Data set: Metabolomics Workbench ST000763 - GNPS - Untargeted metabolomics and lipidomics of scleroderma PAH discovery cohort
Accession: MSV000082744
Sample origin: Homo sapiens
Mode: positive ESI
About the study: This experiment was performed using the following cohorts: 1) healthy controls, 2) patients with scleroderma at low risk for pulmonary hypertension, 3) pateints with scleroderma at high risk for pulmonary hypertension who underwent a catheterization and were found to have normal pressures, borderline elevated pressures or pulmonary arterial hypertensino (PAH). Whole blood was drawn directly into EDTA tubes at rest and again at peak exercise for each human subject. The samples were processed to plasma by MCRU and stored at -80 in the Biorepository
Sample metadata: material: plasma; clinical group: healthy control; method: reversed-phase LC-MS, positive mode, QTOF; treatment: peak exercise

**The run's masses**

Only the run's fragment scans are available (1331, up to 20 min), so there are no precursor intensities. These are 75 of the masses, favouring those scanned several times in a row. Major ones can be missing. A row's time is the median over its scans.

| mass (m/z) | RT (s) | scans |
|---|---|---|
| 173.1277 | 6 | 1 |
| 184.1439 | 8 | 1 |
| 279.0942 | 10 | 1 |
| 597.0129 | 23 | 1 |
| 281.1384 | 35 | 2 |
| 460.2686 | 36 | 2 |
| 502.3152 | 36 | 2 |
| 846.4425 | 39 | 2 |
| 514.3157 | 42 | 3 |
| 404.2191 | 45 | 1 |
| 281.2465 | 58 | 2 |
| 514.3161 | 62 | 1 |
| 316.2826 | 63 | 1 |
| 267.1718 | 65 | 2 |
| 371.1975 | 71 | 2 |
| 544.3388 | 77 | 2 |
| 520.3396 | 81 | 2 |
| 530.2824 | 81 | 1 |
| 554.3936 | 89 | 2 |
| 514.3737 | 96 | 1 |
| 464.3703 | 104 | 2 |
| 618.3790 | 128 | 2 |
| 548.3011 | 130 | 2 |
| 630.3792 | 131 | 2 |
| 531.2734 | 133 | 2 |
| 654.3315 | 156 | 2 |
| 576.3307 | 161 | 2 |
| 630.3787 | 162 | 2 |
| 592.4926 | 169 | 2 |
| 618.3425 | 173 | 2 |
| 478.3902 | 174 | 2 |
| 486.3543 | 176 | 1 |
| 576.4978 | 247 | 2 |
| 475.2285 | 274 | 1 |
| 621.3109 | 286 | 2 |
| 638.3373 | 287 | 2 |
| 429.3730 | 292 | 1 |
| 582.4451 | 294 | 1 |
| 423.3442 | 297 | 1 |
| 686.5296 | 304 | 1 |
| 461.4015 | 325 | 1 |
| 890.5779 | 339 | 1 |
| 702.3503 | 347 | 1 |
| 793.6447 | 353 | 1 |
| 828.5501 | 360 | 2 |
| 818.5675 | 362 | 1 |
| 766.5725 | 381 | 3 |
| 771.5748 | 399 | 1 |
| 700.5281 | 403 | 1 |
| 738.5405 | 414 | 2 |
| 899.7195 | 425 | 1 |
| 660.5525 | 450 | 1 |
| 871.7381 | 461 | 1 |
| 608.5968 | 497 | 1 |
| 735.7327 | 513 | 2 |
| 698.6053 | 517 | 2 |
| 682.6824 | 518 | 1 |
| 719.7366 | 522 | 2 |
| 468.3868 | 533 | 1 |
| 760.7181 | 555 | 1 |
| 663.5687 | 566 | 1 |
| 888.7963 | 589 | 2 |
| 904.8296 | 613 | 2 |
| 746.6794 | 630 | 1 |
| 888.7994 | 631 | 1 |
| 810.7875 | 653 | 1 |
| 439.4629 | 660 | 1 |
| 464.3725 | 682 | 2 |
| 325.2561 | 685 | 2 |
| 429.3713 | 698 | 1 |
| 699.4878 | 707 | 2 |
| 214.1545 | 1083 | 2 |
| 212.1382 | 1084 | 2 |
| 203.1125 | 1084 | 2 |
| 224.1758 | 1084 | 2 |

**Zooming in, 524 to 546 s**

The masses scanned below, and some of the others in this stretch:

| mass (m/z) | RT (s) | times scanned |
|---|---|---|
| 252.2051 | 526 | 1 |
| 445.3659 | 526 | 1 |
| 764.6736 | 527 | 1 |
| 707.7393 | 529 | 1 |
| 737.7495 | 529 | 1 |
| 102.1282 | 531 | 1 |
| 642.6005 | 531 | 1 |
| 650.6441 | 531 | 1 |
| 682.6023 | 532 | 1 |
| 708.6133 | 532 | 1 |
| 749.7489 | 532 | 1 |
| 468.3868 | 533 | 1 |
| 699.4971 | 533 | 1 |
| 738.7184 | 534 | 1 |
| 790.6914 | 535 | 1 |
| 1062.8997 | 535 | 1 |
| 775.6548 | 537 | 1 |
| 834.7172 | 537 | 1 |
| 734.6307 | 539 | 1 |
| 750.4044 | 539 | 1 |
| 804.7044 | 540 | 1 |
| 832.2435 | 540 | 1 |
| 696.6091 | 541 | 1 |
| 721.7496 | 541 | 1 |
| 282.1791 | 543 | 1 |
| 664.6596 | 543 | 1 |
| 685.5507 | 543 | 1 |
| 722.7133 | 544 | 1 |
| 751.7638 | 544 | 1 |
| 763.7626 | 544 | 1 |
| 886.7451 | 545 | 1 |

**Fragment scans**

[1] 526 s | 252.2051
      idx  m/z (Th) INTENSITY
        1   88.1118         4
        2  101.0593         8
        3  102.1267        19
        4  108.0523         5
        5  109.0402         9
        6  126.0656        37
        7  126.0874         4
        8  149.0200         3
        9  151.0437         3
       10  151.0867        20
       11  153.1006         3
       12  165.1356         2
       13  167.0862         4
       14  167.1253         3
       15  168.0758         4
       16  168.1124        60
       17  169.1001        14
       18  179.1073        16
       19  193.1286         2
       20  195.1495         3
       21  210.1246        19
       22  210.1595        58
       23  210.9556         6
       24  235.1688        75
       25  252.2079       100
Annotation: Precursor loses C3H6 to 210.1595. Low-mass fragments fit 126.0656 C5H8N3O+, 88.1118 C5H14N+. Candidate ion formulas, none certain: C14H26N3O+ 0.11. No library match.

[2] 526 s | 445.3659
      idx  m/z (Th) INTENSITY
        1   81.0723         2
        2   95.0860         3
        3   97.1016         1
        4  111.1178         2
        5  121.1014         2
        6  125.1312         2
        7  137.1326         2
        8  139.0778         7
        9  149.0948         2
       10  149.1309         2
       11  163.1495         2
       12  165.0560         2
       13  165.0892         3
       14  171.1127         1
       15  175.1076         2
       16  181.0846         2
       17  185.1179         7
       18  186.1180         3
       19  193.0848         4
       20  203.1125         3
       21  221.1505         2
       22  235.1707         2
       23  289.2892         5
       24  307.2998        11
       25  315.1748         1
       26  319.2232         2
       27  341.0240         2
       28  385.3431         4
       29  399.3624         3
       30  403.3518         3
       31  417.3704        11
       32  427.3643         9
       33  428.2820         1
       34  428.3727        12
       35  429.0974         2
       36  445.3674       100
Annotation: Tentative composition C29H49O3+. This scan alone may not settle the call.

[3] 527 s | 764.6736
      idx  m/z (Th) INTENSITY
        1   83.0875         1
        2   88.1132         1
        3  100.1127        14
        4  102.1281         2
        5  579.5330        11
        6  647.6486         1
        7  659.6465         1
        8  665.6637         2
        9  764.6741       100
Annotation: Low-mass fragments fit 102.1281 C6H16N+, 100.1127 C6H14N+. Formula: undetermined. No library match.

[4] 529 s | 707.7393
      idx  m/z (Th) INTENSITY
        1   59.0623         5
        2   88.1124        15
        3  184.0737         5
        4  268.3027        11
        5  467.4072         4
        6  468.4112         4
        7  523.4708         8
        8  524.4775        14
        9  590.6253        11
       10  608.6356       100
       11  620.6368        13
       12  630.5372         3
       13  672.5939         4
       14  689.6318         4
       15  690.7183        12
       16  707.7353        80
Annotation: Low-mass fragments fit 88.1124 C5H14N+. Candidate ion formulas, none certain: C46H95N2O2+ 0.26. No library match.

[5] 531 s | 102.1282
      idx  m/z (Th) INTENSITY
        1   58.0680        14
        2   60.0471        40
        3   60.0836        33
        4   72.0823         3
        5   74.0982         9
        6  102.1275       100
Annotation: Tentative composition C6H16N+.

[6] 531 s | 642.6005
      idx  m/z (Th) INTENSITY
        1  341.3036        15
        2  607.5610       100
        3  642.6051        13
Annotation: The ion is C39H80NO5+. This scan alone may not settle the call.

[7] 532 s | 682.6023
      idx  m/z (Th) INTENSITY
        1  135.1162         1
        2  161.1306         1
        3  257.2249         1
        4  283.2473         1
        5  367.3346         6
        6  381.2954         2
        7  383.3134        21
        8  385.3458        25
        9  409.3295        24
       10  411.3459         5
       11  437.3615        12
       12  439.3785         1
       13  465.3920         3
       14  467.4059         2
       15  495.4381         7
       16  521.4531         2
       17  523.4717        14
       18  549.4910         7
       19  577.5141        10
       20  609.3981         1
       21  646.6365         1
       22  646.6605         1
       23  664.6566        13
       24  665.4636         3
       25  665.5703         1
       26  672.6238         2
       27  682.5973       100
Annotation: The ion is C41H80NO6+. Class: Glycerolipids.
Fragment ions:
682.5973: precursor
665.5703: C41H77O6+ (NH3 lost)
523.4717: C33H63O4+ (C8H17NO2 lost)
495.4381: C31H59O4+ (C10H21NO2 lost)
465.3920: C29H53O4+
439.3785: C27H51O4+
437.3615: C27H49O4+
411.3459: C25H47O4+
409.3295: C25H45O4+
367.3346: C27H43+
257.2249: C19H29+

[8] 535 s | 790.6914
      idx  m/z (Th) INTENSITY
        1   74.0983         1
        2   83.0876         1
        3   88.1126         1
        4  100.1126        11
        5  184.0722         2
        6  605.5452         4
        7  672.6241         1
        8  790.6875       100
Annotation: Low-mass fragments fit 100.1126 C6H14N+, 88.1126 C5H14N+. Formula: undetermined. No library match.

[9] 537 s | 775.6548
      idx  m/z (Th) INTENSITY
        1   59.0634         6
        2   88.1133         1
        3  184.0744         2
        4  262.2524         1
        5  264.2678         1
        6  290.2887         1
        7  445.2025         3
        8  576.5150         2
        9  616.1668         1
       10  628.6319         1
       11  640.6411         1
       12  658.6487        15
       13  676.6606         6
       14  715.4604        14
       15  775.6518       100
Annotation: Tentative composition C47H87N2O6+. This ion alone may not settle the call.

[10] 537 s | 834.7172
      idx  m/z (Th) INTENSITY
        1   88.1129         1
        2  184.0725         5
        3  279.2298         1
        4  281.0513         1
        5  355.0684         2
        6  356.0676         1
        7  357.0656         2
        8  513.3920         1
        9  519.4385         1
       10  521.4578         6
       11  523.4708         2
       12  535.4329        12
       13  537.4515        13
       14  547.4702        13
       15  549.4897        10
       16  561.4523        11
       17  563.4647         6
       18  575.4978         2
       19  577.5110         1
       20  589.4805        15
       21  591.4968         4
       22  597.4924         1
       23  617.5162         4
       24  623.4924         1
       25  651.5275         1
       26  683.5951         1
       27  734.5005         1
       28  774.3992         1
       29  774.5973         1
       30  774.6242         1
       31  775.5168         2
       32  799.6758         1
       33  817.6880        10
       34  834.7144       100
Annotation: Formula: undetermined. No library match. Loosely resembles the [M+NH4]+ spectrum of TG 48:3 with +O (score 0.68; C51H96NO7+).

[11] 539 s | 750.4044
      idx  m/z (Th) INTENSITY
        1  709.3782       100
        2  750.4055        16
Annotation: Candidate ion formulas, none certain: C39H60NO13+ 0.10. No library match.

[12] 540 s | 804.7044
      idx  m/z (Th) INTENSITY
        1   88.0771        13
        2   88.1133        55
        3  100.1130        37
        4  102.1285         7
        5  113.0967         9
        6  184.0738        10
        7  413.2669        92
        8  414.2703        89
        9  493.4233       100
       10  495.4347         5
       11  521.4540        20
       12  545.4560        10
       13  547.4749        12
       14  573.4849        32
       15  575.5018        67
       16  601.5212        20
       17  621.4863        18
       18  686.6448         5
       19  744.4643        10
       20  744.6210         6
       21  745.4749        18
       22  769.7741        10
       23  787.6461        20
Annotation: The ion is C50H94NO6+. Class: Glycerolipids. This scan alone may not settle the call.
Fragment ions:
686.6448: C45H84NO3+ (C5H10O3 lost)
601.5212: C39H69O4+
575.5018: C37H67O4+
573.4849: C37H65O4+
547.4749: C35H63O4+
545.4560: C35H61O4+
521.4540: C33H61O4+
493.4233: C31H57O4+
413.2669: C26H37O4+
113.0967: C7H13O+

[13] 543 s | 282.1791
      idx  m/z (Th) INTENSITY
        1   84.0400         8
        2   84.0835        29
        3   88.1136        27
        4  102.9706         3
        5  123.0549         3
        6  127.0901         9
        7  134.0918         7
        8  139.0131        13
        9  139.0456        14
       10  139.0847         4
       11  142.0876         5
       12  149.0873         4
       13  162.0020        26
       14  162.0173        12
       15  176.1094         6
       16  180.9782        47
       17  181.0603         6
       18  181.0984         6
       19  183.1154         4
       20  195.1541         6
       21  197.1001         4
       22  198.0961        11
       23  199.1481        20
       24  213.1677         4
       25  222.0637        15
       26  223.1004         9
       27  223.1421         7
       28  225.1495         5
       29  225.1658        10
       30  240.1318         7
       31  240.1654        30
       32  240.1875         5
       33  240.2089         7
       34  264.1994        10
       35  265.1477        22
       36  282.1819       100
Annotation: Precursor loses C3H6 to 240.1318. Low-mass fragments fit 139.0131 C5H3N2O3+. Formula: undetermined. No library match.

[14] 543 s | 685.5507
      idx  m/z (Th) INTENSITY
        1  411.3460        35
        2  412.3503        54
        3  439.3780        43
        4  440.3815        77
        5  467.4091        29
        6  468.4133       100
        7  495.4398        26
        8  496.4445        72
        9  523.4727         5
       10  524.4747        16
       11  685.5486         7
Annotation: The ion is C45H74NaO3+. This ion alone may not settle the call. Much of the strong signal is not assigned to this ion.

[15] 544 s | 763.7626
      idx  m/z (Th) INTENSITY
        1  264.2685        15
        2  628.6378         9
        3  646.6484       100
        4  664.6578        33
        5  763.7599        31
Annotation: Likely formula C49H95NO3 ([M+NH4]+, ion C49H99N2O3+).
Fragment ions:
763.7599: precursor
664.6578: C43H86NO3+ (C6H13N lost)
646.6484: C43H84NO2+ (C6H15NO lost)
264.2685: C18H34N+

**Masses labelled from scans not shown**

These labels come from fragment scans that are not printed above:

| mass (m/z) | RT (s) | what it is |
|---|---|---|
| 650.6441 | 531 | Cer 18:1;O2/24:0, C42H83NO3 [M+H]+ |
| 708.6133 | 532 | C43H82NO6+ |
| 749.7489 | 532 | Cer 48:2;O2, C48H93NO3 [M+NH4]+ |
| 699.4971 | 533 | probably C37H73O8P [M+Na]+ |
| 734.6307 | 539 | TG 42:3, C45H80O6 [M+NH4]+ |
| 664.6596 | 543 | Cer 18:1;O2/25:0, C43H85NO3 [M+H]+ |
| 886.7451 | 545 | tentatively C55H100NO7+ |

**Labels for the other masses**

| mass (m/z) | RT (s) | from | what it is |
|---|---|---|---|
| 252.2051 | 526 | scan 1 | unknown |
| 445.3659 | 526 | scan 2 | tentatively C29H49O3+ |
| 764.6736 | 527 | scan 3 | unknown |
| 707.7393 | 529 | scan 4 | unknown |
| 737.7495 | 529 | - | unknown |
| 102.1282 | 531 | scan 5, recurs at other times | tentatively C6H16N+ (perhaps background, or a peak's tail) |
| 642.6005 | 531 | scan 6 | probably C39H80NO5+ |
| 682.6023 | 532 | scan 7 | C41H80NO6+ |
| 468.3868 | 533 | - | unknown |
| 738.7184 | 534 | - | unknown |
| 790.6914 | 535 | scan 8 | unknown |
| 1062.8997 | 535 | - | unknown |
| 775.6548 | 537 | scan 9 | tentatively C47H87N2O6+ |
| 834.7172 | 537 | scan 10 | unknown |
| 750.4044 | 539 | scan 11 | unknown |
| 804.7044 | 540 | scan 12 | probably C50H94NO6+ |
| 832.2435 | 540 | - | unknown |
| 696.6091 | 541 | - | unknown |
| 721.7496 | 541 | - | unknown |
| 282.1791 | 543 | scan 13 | unknown |
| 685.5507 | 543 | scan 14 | probably C45H74NaO3+ (the spectrum may be mixed) |
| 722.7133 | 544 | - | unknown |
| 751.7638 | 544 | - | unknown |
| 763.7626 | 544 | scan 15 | probably C49H95NO3 [M+NH4]+ |